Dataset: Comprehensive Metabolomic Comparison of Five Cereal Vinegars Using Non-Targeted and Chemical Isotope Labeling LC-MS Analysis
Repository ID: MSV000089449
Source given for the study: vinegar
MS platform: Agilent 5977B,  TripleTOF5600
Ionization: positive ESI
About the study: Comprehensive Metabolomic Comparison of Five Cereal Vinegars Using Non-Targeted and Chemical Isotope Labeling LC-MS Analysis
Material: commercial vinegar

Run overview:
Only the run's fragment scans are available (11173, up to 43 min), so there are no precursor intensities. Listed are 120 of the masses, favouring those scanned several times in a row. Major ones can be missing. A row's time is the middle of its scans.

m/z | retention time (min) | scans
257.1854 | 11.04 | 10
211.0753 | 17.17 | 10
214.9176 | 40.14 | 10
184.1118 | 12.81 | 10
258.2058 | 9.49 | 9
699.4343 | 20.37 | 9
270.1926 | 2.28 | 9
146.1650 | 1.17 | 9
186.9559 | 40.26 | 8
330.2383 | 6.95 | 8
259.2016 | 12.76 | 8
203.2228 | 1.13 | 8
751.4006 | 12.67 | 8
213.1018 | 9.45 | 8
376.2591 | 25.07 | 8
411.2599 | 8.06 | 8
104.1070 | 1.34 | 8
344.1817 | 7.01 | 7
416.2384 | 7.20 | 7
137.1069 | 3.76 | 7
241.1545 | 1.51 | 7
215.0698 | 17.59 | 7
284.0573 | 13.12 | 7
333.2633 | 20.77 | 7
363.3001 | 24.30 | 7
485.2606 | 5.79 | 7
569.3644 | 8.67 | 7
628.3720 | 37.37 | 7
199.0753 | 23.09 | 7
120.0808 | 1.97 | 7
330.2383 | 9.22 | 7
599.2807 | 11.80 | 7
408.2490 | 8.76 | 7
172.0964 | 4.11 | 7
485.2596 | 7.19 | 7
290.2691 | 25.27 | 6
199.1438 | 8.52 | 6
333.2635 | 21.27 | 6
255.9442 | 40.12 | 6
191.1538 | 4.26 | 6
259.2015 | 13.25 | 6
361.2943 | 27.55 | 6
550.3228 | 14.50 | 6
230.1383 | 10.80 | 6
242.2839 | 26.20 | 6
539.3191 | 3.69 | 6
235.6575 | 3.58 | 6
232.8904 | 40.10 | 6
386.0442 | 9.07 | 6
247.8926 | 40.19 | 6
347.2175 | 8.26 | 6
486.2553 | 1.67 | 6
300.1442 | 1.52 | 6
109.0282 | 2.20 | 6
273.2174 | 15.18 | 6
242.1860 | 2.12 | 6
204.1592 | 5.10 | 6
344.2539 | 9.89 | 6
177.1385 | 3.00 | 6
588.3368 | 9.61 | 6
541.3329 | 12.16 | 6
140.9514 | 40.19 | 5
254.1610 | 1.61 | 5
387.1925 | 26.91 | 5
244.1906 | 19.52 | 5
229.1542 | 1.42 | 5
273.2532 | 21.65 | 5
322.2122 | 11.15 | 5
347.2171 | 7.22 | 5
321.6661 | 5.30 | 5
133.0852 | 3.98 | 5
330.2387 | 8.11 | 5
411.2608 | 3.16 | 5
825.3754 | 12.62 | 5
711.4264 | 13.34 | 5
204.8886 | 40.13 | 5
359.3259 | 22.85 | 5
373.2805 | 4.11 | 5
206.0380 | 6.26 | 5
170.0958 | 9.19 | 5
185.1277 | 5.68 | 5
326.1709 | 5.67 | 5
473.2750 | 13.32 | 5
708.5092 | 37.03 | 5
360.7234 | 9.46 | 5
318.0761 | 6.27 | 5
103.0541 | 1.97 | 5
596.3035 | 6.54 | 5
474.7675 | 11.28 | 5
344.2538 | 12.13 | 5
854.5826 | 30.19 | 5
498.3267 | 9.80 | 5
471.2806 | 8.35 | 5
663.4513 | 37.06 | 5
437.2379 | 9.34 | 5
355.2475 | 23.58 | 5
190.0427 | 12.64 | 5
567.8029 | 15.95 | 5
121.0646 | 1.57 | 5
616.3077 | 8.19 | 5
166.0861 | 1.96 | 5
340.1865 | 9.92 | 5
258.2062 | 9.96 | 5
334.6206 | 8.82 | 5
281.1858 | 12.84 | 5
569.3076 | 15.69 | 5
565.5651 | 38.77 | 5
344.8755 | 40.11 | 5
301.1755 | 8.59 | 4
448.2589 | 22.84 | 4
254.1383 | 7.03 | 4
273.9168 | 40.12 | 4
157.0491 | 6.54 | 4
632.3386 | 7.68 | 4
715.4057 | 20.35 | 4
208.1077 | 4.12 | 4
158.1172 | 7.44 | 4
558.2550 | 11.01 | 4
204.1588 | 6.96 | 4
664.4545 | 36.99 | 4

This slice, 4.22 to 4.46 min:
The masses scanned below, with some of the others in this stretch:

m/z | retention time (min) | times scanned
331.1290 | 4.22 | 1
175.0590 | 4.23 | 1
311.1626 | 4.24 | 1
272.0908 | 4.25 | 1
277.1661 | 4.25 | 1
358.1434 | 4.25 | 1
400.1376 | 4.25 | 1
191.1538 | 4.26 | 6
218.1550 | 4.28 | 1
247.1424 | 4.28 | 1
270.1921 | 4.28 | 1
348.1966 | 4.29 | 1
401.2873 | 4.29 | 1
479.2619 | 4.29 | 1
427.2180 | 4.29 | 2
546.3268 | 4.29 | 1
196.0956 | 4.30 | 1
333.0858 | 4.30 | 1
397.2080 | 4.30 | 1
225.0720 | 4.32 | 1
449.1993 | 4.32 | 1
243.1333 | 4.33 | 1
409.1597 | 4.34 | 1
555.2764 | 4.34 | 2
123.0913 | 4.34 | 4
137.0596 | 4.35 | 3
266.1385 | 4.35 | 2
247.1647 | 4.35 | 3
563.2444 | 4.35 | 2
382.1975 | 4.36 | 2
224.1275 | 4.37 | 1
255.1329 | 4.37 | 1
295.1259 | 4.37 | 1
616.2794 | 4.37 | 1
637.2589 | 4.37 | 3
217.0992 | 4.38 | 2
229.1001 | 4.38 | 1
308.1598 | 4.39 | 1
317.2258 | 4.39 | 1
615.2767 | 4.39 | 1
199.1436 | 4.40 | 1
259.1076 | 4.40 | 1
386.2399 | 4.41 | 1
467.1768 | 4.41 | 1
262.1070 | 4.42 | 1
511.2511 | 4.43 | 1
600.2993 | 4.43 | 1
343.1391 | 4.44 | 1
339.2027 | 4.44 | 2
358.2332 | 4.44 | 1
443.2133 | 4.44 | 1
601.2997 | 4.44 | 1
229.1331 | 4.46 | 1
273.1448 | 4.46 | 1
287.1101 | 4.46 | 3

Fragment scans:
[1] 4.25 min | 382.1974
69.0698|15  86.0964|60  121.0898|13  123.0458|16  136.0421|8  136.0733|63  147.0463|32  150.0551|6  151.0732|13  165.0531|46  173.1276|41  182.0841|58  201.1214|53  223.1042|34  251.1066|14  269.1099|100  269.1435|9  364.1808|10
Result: By mass alone: 86.0964 C5H12N+, 69.0698 C5H9+. Possible markers: 86.0964 (leucine or isoleucine immonium). Formula: undetermined. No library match.

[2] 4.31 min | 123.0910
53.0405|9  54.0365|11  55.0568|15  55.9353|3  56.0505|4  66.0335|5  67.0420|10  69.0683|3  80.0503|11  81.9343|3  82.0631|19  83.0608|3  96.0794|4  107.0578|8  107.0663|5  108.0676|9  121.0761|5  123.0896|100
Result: Losses from the precursor: HCN to 96.0794. By mass alone: 121.0761 C7H9N2+, 83.0608 C4H7N2+, 80.0503 C5H6N+, 66.0335 C4H4N+, 56.0505 C3H6N+. Formula: undetermined. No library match.

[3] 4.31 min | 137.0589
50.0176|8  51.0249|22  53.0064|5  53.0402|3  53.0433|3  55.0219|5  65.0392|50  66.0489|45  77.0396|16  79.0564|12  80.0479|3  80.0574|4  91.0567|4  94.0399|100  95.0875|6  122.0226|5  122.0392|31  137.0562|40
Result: By mass alone: 77.0396 C6H5+, 65.0392 C5H5+. Formula: undetermined. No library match.

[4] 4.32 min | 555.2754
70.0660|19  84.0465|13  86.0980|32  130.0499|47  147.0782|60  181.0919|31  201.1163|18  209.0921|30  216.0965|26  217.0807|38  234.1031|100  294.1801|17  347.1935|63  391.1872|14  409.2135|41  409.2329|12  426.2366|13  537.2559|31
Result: C24H39N6O9+; most likely C24H38N6O9 as [M+H]+. No structure assigned. Class: Polypeptides.
Peak formulas, by exact mass:
  m/z 70.0660 C4H8N+
  m/z 130.0499 C5H8NO3+
  m/z 147.0782 C8H9N3+•
  m/z 201.1163 C13H15NO+•
  m/z 209.0921 C10H13N2O3+
  m/z 216.0965 C6H12N6O3+•
  m/z 234.1031 C15H12N3+
  m/z 347.1935 C14H27N4O6+
  m/z 409.2135 C22H27N5O3+•
  m/z 426.2366 C19H32N5O6+ (C5H7NO3 lost)

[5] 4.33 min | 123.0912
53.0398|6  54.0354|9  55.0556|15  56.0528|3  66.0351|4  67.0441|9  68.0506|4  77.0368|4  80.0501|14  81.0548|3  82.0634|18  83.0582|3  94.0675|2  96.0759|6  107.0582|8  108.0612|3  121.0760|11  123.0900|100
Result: By mass alone: 121.0760 C7H9N2+, 80.0501 C5H6N+, 68.0506 C4H6N+, 66.0351 C4H4N+, 53.0398 C4H5+. Formula: undetermined. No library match.

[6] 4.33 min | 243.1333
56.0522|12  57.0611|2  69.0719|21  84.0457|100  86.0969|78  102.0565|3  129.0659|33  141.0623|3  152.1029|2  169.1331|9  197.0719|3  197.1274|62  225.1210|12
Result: C11H19N2O4+; most likely C11H18N2O4 as [M+H]+. No structure assigned. Class: Carboxylic acids and derivatives.
Ranked candidates for C11H18N2O4 [M+H]+:
  0.04 3-(5-butan-2-yl-3,6-dioxopiperazin-2-yl)propanoic acid, CCC(C)C1NC(=O)C(CCC(=O)O)NC1=O
  0.04 PyroglutamylIsoleucine, CCC(C)C(NC(=O)C1CCC(=O)N1)C(=O)O
  0.04 Pyroglutamylleucine, CC(C)CC(NC(=O)C1CCC(=O)N1)C(=O)O
  0.88 not listed
Peak formulas, by exact mass:
  m/z 84.0457 C4H6NO+ (C7H13NO3 lost)
  m/z 86.0969 C5H12N+ (C6H7NO4 lost)
  m/z 129.0659 C5H9N2O2+ (C6H10O2 lost)
  m/z 169.1331 C9H17N2O+ (C2H2O3 lost)
  m/z 197.1274 C10H17N2O2+ (CH2O2 lost)

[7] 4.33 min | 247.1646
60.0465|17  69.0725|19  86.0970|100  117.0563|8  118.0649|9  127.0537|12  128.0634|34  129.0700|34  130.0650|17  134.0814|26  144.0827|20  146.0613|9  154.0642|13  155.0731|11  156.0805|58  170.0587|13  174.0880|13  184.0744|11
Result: C11H23N2O4+; most likely C11H22N2O4 as [M+H]+. No structure assigned.
Peak formulas, by exact mass:
  m/z 86.0970 C5H12N+ (C6H11NO4 lost)
  m/z 118.0649 C8H8N+
  m/z 127.0537 C10H7+
  m/z 128.0634 C10H8+•
  m/z 129.0700 C10H9+
  m/z 130.0650 C9H8N+
  m/z 134.0814 C5H12NO3+ (C6H11NO lost)

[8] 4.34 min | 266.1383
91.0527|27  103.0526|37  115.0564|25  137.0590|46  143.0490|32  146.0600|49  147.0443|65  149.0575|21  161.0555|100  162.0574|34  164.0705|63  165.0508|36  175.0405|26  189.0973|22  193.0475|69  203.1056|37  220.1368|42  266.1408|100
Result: Tentative composition C14H20NO4+. This spectrum alone may not be enough to confirm it.

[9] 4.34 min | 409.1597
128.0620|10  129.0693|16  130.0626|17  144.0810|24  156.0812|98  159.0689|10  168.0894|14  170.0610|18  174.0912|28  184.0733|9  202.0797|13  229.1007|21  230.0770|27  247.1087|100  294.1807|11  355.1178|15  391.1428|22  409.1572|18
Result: Losses from the precursor: C6H10O5 to 247.1087. By mass alone: 156.0812 C11H10N+, 144.0810 C10H10N+. Formula: undetermined. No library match.

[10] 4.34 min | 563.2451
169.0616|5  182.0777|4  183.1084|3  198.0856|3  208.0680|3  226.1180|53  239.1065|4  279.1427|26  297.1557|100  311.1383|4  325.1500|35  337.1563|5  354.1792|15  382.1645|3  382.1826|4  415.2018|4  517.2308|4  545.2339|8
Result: Tentative composition C25H35N6O9+.
Peak formulas, by exact mass:
  m/z 169.0616 C7H9N2O3+
  m/z 226.1180 C10H16N3O3+
  m/z 337.1563 C20H21N2O3+
  m/z 382.1826 C14H28N3O9+ (C11H7N3 lost)
  m/z 545.2339 C25H33N6O8+ (H2O lost)

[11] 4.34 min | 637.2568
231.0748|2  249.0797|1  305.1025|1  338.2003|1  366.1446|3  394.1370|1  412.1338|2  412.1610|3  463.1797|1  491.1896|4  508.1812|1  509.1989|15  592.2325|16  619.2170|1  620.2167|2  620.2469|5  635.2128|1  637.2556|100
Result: C29H38N6NaO9+; most likely C29H38N6O9 as [M+Na]+. No structure assigned. Class: Polypeptides. This ion alone may not settle the call.
Peak formulas, by exact mass:
  m/z 231.0748 C10H12N2NaO3+
  m/z 637.2556 precursor

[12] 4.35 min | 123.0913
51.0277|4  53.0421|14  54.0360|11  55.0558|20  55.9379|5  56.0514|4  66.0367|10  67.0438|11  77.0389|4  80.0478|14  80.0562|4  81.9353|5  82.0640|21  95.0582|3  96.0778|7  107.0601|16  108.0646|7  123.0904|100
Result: By mass alone: 107.0601 C6H7N2+, 77.0389 C6H5+. Formula: undetermined. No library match.

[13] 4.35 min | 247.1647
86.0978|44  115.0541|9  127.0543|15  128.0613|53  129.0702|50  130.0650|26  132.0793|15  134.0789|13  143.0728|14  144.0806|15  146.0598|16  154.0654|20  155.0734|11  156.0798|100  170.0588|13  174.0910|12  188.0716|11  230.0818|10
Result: C11H23N2O4+; most likely C11H22N2O4 as [M+H]+. No structure assigned.

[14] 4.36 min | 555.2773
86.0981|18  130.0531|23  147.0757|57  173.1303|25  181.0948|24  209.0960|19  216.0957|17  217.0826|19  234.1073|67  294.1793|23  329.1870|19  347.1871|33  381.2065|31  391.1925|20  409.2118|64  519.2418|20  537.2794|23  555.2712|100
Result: By mass alone: 147.0757 C5H11N2O3+. Formula: undetermined. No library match.

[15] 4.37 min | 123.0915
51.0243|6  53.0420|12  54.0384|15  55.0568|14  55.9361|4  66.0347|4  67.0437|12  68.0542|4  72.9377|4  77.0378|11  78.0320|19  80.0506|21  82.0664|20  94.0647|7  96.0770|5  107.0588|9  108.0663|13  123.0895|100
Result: By mass alone: 108.0663 C3H10NO3+, 94.0647 C6H8N+, 82.0664 C5H8N+, 80.0506 C5H6N+, 66.0347 C4H4N+. Formula: undetermined. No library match.

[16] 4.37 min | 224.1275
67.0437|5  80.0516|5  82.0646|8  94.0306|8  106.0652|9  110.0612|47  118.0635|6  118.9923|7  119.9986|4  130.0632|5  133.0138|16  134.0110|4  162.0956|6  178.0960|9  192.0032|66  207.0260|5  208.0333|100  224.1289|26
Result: Tentative composition C12H18NO3+. Some main peaks are unassigned, so the spectrum may be mixed.

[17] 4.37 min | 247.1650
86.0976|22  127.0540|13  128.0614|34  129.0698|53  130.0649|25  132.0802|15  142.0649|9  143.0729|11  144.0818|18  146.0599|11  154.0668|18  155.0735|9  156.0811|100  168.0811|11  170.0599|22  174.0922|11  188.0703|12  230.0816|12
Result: C11H23N2O4+; most likely C11H22N2O4 as [M+H]+. No structure assigned. Some main peaks are unassigned, so the spectrum may be mixed.

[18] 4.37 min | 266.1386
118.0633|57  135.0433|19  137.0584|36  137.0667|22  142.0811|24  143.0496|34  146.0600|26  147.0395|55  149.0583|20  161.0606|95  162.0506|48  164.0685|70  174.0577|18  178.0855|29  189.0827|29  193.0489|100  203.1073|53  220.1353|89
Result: Losses from the precursor: CH2O2 to 220.1353. Formula: undetermined. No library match.

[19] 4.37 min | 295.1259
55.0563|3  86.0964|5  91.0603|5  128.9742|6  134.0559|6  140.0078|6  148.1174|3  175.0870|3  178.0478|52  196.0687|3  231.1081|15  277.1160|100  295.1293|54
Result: Losses from the precursor: H2O to 277.1160. By mass alone: 86.0964 C5H12N+. Candidate ion formulas, none certain: C12H20N2NaO5+ 0.12. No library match.

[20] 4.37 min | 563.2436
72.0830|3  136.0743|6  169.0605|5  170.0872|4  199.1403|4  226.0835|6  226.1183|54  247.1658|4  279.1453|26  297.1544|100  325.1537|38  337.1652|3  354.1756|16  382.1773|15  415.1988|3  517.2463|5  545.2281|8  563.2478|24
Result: Tentative composition C25H35N6O9+.
Peak formulas, by exact mass:
  m/z 169.0605 C7H9N2O3+
  m/z 226.0835 C9H12N3O4+
  m/z 226.1183 C10H16N3O3+
  m/z 382.1773 C21H24N3O4+ (C4H11N3O5 lost)
  m/z 563.2478 precursor

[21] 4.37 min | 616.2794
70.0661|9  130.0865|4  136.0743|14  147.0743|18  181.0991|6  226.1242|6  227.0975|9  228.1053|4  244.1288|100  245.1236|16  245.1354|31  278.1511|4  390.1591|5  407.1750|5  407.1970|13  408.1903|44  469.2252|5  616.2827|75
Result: C29H39N6O9+; most likely C29H38N6O9 as [M+H]+. No structure assigned. Class: Polypeptides. The selected precursor is its M+1 isotope peak.

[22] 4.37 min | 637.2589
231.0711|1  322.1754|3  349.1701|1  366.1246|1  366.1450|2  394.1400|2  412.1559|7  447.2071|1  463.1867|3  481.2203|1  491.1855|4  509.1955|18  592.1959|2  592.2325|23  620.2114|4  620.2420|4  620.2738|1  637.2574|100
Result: C29H38N6NaO9+; most likely C29H38N6O9 as [M+Na]+. No structure assigned. Class: Polypeptides. This ion alone may not settle the call.

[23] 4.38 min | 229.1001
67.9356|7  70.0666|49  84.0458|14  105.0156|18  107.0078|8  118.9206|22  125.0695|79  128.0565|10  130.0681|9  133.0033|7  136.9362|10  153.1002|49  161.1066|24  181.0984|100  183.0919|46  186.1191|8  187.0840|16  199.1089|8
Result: Tentative composition C10H17N2O2S+. This spectrum alone may not be enough to confirm it.

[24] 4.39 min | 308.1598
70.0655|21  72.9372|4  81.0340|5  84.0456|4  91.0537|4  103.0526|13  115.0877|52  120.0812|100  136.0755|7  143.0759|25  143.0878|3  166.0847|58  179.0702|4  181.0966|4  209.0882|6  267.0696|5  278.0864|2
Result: C15H22N3O4+; most likely C15H21N3O4 as [M+H]+. No structure assigned.
Peak formulas, by exact mass:
  m/z 70.0655 C4H8N+
  m/z 81.0340 C5H5O+
  m/z 115.0877 C5H11N2O+ (C10H11NO3 lost)
  m/z 120.0812 C8H10N+ (C7H12N2O4 lost)
  m/z 136.0755 C8H10NO+ (C7H12N2O3 lost)

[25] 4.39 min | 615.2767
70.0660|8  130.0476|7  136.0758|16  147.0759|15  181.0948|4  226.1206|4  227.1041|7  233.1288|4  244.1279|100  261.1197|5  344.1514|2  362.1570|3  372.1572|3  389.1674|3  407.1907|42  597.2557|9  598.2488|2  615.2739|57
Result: Elutes with scan 11, and together they fit one molecule, C29H38N6O9, as [M+Na]+ there and [M+H]+ here. The ion is then C29H39N6O9+.
Peak formulas, by exact mass:
  m/z 70.0660 C4H8N+
  m/z 136.0758 C8H10NO+
  m/z 147.0759 C5H11N2O3+
  m/z 233.1288 C13H17N2O2+
  m/z 261.1197 C9H17N4O5+
  m/z 615.2739 precursor

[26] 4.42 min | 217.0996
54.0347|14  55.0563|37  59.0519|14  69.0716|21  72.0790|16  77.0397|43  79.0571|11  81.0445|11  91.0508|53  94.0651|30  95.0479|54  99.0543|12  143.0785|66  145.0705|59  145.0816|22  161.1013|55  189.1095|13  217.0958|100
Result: By mass alone: 94.0651 C6H8N+, 81.0445 C4H5N2+, 77.0397 C6H5+, 54.0347 C3H4N+. Formula: undetermined. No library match.

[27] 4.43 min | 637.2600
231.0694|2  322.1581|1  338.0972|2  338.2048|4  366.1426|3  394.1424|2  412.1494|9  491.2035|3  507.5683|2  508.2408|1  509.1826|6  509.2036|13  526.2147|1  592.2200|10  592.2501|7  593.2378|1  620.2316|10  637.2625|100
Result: C29H38N6NaO9+; most likely C29H38N6O9 as [M+Na]+. No structure assigned. This ion alone may not settle the call.
Peak formulas, by exact mass:
  m/z 526.2147 C25H33N3NaO8+ (C4H5N3O lost)
  m/z 620.2316 C29H35N5NaO9+ (NH3 lost)
  m/z 637.2625 precursor

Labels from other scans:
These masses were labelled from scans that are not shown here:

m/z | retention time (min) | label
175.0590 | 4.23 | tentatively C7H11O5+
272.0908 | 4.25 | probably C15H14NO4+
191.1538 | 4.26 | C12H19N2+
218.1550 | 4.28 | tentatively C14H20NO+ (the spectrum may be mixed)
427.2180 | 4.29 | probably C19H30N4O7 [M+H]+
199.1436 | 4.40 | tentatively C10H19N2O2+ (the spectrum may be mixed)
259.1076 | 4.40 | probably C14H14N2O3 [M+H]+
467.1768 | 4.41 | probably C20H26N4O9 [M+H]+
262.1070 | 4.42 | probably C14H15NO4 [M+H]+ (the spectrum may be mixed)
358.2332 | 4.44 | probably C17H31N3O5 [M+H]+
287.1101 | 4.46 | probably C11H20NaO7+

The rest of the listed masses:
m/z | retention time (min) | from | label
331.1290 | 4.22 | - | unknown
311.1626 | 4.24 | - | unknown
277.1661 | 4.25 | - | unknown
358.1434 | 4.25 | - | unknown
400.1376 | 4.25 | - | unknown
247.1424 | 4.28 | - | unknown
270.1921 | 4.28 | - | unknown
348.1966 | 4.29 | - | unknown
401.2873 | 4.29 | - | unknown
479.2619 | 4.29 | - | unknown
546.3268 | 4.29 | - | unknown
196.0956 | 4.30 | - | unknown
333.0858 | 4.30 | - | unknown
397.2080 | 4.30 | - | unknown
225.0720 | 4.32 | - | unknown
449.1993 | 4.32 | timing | probably [M+Na]+ of the molecule that gives 427.2180 (C19H30N4O7)
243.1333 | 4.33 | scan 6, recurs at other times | probably C11H18N2O4 [M+H]+ (perhaps background, or a peak's tail)
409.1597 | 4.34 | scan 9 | unknown
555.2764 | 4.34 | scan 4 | probably C24H38N6O9 [M+H]+
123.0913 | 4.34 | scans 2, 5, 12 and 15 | unknown
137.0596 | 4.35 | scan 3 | unknown
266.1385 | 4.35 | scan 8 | tentatively C14H20NO4+
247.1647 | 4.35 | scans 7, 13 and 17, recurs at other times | probably C11H22N2O4 [M+H]+ (perhaps background, or a peak's tail)
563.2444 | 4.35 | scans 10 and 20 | tentatively C25H35N6O9+
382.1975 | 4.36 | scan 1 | unknown
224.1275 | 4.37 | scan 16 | tentatively C12H18NO3+ (the spectrum may be mixed)
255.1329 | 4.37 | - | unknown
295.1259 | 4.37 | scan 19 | unknown
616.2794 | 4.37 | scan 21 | perhaps an isotope peak of C29H39N6O9+
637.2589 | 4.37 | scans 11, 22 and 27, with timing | probably [M+Na]+ of the molecule that gives 615.2767 (C29H38N6O9)
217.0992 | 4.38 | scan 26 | unknown
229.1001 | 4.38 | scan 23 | tentatively C10H17N2O2S+
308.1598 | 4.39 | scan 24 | probably C15H21N3O4 [M+H]+
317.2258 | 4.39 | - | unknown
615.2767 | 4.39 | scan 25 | probably C29H38N6O9 [M+H]+
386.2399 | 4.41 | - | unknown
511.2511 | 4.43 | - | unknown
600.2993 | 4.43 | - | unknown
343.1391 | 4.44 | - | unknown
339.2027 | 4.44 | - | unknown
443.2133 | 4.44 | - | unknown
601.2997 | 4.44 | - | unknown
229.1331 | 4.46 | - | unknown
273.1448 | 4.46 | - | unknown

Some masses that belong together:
- At 4.29 min, 2 masses probably come from one molecule, C19H30N4O7: 427.2180 [M+H]+ and 449.1993 [M+Na]+.
- At 4.39 min, 2 masses probably come from one molecule, C29H38N6O9: 615.2767 [M+H]+ and 637.2589 [M+Na]+.